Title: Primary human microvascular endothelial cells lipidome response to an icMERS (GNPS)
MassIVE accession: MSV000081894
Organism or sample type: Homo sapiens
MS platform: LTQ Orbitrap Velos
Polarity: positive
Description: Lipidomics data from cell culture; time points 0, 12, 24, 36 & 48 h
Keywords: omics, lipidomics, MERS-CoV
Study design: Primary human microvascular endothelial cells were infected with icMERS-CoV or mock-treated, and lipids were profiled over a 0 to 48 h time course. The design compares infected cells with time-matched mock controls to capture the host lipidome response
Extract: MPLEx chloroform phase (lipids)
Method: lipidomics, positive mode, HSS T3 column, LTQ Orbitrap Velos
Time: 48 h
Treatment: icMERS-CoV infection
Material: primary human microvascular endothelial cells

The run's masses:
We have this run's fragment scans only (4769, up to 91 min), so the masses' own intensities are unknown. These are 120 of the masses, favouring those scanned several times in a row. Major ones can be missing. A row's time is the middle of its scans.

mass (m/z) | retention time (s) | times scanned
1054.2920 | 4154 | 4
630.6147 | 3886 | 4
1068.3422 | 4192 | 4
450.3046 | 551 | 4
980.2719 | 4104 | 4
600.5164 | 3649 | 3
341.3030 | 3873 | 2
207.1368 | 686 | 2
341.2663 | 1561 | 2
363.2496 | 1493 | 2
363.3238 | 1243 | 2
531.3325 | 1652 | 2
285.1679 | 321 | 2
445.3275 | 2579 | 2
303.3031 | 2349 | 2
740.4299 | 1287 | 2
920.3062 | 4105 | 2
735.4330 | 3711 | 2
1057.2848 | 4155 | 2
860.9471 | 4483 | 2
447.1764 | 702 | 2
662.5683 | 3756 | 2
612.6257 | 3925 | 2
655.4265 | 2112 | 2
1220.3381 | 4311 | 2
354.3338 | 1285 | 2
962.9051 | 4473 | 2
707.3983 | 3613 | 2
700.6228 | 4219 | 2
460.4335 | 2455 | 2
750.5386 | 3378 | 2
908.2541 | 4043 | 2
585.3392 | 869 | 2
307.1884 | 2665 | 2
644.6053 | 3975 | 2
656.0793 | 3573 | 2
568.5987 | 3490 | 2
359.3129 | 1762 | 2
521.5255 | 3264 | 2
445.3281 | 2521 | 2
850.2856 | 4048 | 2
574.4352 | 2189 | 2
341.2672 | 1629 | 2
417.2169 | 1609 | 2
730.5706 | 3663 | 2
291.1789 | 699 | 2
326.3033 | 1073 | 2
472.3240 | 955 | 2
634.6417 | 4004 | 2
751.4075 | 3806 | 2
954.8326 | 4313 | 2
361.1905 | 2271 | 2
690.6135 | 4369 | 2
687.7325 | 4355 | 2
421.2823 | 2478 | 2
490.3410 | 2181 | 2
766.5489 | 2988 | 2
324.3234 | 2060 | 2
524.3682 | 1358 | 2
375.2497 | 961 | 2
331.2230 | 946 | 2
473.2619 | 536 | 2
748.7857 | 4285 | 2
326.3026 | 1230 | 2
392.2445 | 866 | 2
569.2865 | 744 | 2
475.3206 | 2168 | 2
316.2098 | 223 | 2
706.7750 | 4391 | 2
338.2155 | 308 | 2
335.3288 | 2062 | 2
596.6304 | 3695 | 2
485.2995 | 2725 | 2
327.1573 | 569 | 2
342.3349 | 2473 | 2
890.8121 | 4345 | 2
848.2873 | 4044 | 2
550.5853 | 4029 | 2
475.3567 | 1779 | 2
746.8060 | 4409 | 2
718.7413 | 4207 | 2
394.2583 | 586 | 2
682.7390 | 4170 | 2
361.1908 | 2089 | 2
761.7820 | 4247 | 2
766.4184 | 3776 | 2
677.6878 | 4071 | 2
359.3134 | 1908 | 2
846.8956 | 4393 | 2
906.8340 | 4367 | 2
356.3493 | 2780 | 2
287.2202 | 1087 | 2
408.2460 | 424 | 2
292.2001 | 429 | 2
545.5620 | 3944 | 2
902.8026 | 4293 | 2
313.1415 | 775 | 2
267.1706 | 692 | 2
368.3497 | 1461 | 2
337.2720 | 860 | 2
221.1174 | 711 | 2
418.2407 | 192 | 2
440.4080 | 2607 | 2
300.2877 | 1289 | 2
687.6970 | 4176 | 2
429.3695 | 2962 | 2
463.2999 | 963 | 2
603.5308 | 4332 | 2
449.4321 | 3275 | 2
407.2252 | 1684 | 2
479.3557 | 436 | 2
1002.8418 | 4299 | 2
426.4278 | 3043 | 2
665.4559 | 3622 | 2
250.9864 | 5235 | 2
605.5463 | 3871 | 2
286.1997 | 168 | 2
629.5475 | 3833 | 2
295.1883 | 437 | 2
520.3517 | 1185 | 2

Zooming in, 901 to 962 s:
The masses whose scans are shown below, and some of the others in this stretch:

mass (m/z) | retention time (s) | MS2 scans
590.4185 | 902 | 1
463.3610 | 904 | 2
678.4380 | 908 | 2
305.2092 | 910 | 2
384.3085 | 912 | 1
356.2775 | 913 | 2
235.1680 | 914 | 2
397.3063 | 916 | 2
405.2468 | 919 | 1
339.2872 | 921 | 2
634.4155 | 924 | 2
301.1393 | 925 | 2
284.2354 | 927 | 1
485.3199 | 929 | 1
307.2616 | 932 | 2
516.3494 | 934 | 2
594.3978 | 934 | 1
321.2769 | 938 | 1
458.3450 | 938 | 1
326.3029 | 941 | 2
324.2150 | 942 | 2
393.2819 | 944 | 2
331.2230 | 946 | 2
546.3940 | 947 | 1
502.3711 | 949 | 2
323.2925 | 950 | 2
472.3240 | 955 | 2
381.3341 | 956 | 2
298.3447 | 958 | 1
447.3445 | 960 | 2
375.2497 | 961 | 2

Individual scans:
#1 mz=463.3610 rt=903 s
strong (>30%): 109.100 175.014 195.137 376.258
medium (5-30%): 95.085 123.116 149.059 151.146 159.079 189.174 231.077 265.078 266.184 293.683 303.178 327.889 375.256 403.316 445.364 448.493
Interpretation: By mass alone: 123.116 C9H15+, 109.100 C8H13+, 95.085 C7H11+.

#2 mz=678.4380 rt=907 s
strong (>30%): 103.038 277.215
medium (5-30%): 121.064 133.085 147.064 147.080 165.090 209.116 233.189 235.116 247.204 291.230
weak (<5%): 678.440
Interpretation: Likely formula C34H60O12 ([M+NH4]+, ion C34H64NO12+).
Possible structures for C34H60O12 [M+NH4]+ (probability):
CC(C)(C)CC(C)(C)c1ccc(OCCOCCOCCOCCOCCOCCOCCOCCOCCOCC(=O)O)cc1 (in silico) (0.14)
CCCCCCCCc1ccc(OCCOCCOCCOCCOCCOCCOCCOCCOCCOCC(=O)O)cc1 (0.14)
none of these (0.72)
Peaks:
678.440: precursor
291.230: C19H31O2+
277.215: C18H29O2+
247.204: C17H27O+
235.116: C10H19O6+
233.189: C16H25O+
209.116: C12H17O3+
165.090: C10H13O2+
147.080: C10H11O+
147.064: C6H11O4+
133.085: C6H13O3+
121.064: C8H9O+
103.038: C4H7O3+

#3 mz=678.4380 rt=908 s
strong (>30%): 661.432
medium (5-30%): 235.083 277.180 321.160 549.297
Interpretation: Composition C34H64NO12+; not identified further. This scan alone may not settle the call. Some main peaks are unassigned, so the spectrum may be mixed.

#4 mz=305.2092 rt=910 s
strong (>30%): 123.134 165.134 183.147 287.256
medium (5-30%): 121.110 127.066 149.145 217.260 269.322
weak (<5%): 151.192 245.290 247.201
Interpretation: Composition C19H29O3+; not identified further. This scan alone may not settle the call. Some main peaks are unassigned, so the spectrum may be mixed.

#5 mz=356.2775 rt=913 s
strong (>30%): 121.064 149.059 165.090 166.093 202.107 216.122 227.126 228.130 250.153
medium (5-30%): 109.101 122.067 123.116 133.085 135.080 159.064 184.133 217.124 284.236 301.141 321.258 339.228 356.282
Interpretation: Ion formula probably C20H38NO4+. This scan alone may not settle the call.
Peaks:
284.236: C20H30N+
227.126: C12H19O4+
216.122: C10H18NO4+
202.107: C9H16NO4+
184.133: C10H18NO2+
165.090: C10H13O2+
159.064: C7H11O4+
149.059: C9H9O2+
135.080: C9H11O+
123.116: C9H15+
121.064: C8H9O+
109.101: C8H13+

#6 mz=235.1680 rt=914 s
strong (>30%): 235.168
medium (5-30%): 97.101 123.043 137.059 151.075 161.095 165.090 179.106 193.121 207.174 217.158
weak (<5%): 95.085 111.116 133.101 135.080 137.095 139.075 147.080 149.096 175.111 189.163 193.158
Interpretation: Likely formula C15H22O2 ([M+H]+, ion C15H23O2+). Likely class: Organooxygen compounds.
Peaks:
235.168: precursor
217.158: C15H21O+ (H2O lost)
207.174: C14H23O+ (CO lost)
193.158: C13H21O+ (C2H2O lost)
193.121: C12H17O2+ (C3H6 lost)
189.163: C14H21+ (CH2O2 lost)
179.106: C11H15O2+ (C4H8 lost)
175.111: C12H15O+ (C3H8O lost)
165.090: C10H13O2+ (C5H10 lost)
161.095: C11H13O+ (C4H10O lost)
151.075: C9H11O2+ (C6H12 lost)
149.096: C10H13O+ (C5H10O lost)
147.080: C10H11O+ (C5H12O lost)
139.075: C8H11O2+ (C7H12 lost)
137.095: C9H13O+ (C6H10O lost)
137.059: C8H9O2+ (C7H14 lost)
135.080: C9H11O+
133.101: C10H13+
123.043: C7H7O2+
111.116: C8H15+
97.101: C7H13+
95.085: C7H11+

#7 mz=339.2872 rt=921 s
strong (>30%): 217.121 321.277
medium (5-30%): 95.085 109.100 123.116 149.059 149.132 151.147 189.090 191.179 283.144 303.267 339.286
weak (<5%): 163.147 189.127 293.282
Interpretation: Ion formula probably C21H39O3+. Some main peaks are unassigned, so the spectrum may be mixed.

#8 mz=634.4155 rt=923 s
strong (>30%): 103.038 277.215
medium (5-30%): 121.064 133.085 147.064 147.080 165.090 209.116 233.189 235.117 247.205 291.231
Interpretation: Likely formula C32H56O11 ([M+NH4]+, ion C32H60NO11+).
Possible structures for C32H56O11 [M+NH4]+ (probability):
CC(C)(C)CC(C)(C)c1ccc(OCCOCCOCCOCCOCCOCCOCCOCCOCC(=O)O)cc1 (in silico) (0.16)
CCCCCCCCc1ccc(OCCOCCOCCOCCOCCOCCOCCOCCOCC(=O)O)cc1 (0.07)
CCCCCCCCc1ccccc1OCCOCCOCCOCCOCCOCCOCCOCCOCC(=O)O (0.04)
none of these (0.73)
Peaks:
291.231: C19H31O2+
277.215: C18H29O2+
247.205: C17H27O+
235.117: C10H19O6+
233.189: C16H25O+
209.116: C12H17O3+
165.090: C10H13O2+
147.080: C10H11O+
147.064: C6H11O4+
133.085: C6H13O3+
121.064: C8H9O+
103.038: C4H7O3+

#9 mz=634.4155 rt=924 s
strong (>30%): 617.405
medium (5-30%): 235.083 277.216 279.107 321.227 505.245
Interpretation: Ion formula probably C32H60NO11+. This scan alone may not settle the call. Some main peaks are unassigned, so the spectrum may be mixed.

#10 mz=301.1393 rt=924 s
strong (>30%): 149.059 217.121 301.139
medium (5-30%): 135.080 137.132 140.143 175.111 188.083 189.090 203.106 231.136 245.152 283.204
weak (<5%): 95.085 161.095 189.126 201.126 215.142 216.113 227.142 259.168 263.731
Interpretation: Ion formula probably C16H22NaO4+. This spectrum alone may not be enough to confirm it.
Possible structures for C16H22O4 [M+Na]+ (probability):
Diisobutyl phthalate, CC(C)COC(=O)c1ccccc1C(=O)OCC(C)C (0.14)
Dibutyl terephthalate, CCCCOC(=O)c1ccc(C(=O)OCCCC)cc1 (0.05)
none of these (0.81)
Peaks:
301.139: precursor
231.136: C15H19O2+ (CH3NaO2 lost)
227.142: C16H19O+
217.121: C14H17O2+ (C2H5NaO2 lost)
215.142: C15H19O+ (CH3NaO3 lost)
203.106: C13H15O2+ (C3H7NaO2 lost)
201.126: C14H17O+
189.126: C13H17O+
189.090: C12H13O2+
175.111: C12H15O+
161.095: C11H13O+
149.059: C9H9O2+
137.132: C10H17+
135.080: C9H11O+
95.085: C7H11+

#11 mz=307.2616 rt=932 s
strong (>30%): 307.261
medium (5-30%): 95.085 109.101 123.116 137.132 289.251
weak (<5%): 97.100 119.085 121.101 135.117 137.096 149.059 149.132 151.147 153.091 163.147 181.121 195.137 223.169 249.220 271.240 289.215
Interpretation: Composition C20H35O2+; not identified further.
Peaks:
307.261: precursor
289.251: C20H33O+ (H2O lost)
271.240: C20H31+ (2 H2O lost)
249.220: C17H29O+ (C3H6O lost)
223.169: C14H23O2+ (C6H12 lost)
195.137: C12H19O2+
181.121: C11H17O2+
163.147: C12H19+
153.091: C9H13O2+
151.147: C11H19+
149.132: C11H17+
137.132: C10H17+
137.096: C9H13O+
135.117: C10H15+
123.116: C9H15+
121.101: C9H13+
119.085: C9H11+
109.101: C8H13+
97.100: C7H13+
95.085: C7H11+

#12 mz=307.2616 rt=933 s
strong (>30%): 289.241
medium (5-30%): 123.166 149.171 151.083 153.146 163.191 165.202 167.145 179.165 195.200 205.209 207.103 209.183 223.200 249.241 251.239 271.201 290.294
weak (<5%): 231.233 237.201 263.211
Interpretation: Composition C20H35O2+; not identified further. This scan alone may not settle the call. Some main peaks are unassigned, so the spectrum may be mixed.

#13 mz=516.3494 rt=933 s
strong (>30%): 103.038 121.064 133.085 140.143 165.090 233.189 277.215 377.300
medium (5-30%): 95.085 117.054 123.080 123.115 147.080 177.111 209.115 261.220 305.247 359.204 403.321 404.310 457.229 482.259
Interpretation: Formula candidates: C27H50NO8+, score 0.74. If C27H50NO8+: fragment formulas: 359.204 C18H31O7+, 305.247 C20H33O2+, 277.215 C18H29O2+, 261.220 C18H29O+, 233.189 C16H25O+, 209.115 C12H17O3+, 165.090 C10H13O2+, 147.080 C10H11O+, 123.115 C9H15+, 123.080 C8H11O+, 121.064 C8H9O+, 117.054 C5H9O3+, 103.038 C4H7O3+, 95.085 C7H11+.

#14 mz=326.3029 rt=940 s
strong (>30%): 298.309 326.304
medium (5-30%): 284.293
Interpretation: Composition C20H40NO2+; not identified further.
Peaks:
326.304: precursor
298.309: C19H40NO+ (CO lost)
284.293: C18H38NO+ (C2H2O lost)

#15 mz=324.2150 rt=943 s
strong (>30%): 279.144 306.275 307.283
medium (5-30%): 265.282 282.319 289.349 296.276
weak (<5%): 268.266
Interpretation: Ion formula probably C18H30NO4+. Some main peaks are unassigned, so the spectrum may be mixed.

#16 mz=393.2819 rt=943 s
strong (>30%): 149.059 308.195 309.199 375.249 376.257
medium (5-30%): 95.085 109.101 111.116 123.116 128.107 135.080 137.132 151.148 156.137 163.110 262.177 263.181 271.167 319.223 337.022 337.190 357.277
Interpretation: By mass alone: 156.137 C9H18NO+, 151.148 C11H19+, 137.132 C10H17+, 135.080 C9H11O+, 128.107 C7H14NO+, 123.116 C9H15+, 111.116 C8H15+, 109.101 C8H13+, 95.085 C7H11+.

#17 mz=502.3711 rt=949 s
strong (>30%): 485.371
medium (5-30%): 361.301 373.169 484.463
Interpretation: Composition C27H52NO7+; not identified further. This scan alone may not settle the call.

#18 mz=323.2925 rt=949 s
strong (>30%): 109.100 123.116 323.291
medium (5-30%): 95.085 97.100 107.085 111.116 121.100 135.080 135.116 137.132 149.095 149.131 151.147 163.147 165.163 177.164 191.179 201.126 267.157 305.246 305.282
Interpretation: Composition C21H39O2+; not identified further.
Peaks:
323.291: precursor
305.282: C21H37O+ (H2O lost)
191.179: C14H23+
177.164: C13H21+
165.163: C12H21+
163.147: C12H19+
151.147: C11H19+
149.131: C11H17+
149.095: C10H13O+
137.132: C10H17+
135.116: C10H15+
135.080: C9H11O+
123.116: C9H15+
121.100: C9H13+
111.116: C8H15+
109.100: C8H13+
107.085: C8H11+
97.100: C7H13+
95.085: C7H11+

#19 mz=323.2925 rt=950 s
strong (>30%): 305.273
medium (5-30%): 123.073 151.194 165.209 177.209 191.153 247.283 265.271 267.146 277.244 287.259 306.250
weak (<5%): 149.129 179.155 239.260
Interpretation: Composition C21H39O2+; not identified further. This scan alone may not settle the call. Some main peaks are unassigned, so the spectrum may be mixed.

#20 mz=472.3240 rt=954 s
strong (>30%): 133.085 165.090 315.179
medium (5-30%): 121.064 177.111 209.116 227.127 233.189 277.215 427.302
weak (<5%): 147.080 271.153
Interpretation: Likely formula C25H42O7 ([M+NH4]+, ion C25H46NO7+). Likely class: Benzene and substituted derivatives.
Possible structures for C25H42O7 [M+NH4]+ (probability):
CC(C)(C)CC(C)(C)c1ccc(OCCOCCOCCOCCOCCOC=O)cc1 (in silico) (0.19)
CCCCCCCCOCCOCCOCCOCCOCCOc1ccc(C=O)cc1 (0.03)
none of these (0.78)
Peaks:
427.302: C24H43O6+ (CH3NO lost)
315.179: C16H27O6+
277.215: C18H29O2+
271.153: C14H23O5+
233.189: C16H25O+
227.127: C12H19O4+
209.116: C12H17O3+
165.090: C10H13O2+
147.080: C10H11O+
121.064: C8H9O+

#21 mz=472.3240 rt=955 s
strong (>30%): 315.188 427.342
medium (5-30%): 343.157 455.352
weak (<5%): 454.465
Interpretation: Ion formula probably C25H46NO7+. This scan alone may not settle the call. Some main peaks are unassigned, so the spectrum may be mixed.

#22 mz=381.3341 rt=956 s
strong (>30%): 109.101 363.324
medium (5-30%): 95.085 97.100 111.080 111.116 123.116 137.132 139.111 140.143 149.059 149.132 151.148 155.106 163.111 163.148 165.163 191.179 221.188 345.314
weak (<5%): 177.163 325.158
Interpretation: Likely formula C24H44O3 ([M+H]+, ion C24H45O3+).
Peaks:
363.324: C24H43O2+ (H2O lost)
345.314: C24H41O+ (2 H2O lost)
221.188: C15H25O+
191.179: C14H23+
177.163: C13H21+
165.163: C12H21+
163.148: C12H19+
163.111: C11H15O+
155.106: C9H15O2+
151.148: C11H19+
149.132: C11H17+
139.111: C9H15O+
137.132: C10H17+
123.116: C9H15+
111.116: C8H15+
111.080: C7H11O+
109.101: C8H13+
97.100: C7H13+
95.085: C7H11+

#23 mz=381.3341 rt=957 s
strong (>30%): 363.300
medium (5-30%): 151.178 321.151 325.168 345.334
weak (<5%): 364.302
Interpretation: Composition C24H45O3+; not identified further. This scan alone may not settle the call. Some main peaks are unassigned, so the spectrum may be mixed.

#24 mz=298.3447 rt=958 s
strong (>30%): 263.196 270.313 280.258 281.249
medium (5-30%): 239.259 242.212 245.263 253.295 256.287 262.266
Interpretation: Composition C20H44N+; not identified further.

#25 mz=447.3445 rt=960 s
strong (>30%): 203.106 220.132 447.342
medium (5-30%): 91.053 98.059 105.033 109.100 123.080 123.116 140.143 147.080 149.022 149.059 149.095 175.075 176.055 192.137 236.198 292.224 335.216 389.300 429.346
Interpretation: By mass alone: 149.095 C10H13O+, 140.143 C9H18N+, 123.116 C9H15+, 123.080 C8H11O+, 109.100 C8H13+, 91.053 C7H7+. Commonly read as 91.053 (benzyl or tropylium), though other structures fit.

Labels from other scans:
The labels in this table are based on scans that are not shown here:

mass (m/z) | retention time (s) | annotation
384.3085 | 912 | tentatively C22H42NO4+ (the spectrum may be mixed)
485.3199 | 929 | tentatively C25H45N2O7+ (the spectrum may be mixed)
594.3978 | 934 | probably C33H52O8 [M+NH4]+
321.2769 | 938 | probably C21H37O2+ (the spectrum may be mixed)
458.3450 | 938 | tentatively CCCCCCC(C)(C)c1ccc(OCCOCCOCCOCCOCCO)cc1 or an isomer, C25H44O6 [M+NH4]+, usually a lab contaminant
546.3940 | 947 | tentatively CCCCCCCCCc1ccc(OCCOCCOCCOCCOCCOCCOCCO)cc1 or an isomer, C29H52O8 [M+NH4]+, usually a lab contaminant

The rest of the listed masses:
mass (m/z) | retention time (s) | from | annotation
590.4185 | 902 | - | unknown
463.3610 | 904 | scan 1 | unknown
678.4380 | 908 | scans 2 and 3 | probably C34H60O12 [M+NH4]+
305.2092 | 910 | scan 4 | probably C19H29O3+ (the spectrum may be mixed)
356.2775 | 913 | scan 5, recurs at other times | tentatively C20H38NO4+ (perhaps background, or a peak's tail)
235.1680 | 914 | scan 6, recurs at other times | probably C15H22O2 [M+H]+ (perhaps background, or a peak's tail)
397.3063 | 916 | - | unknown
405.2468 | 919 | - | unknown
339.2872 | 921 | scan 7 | tentatively C21H39O3+ (the spectrum may be mixed)
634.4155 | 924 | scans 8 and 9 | probably C32H56O11 [M+NH4]+
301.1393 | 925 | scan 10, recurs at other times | tentatively C16H22NaO4+ (perhaps background, or a peak's tail)
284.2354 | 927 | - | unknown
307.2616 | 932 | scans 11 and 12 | C20H35O2+
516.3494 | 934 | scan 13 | unknown
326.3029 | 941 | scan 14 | C20H40NO2+
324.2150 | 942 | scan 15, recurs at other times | tentatively C18H30NO4+ (the spectrum may be mixed) (perhaps background, or a peak's tail)
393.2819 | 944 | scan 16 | unknown
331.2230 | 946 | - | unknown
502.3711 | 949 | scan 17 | probably C27H52NO7+
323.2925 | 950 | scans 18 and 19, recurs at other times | C21H39O2+ (perhaps background, or a peak's tail)
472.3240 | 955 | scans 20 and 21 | probably C25H42O7 [M+NH4]+
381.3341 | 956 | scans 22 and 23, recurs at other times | probably C24H44O3 [M+H]+ (perhaps background, or a peak's tail)
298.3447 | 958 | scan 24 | probably C20H44N+
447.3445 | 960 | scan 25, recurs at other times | unknown (perhaps background, or a peak's tail)
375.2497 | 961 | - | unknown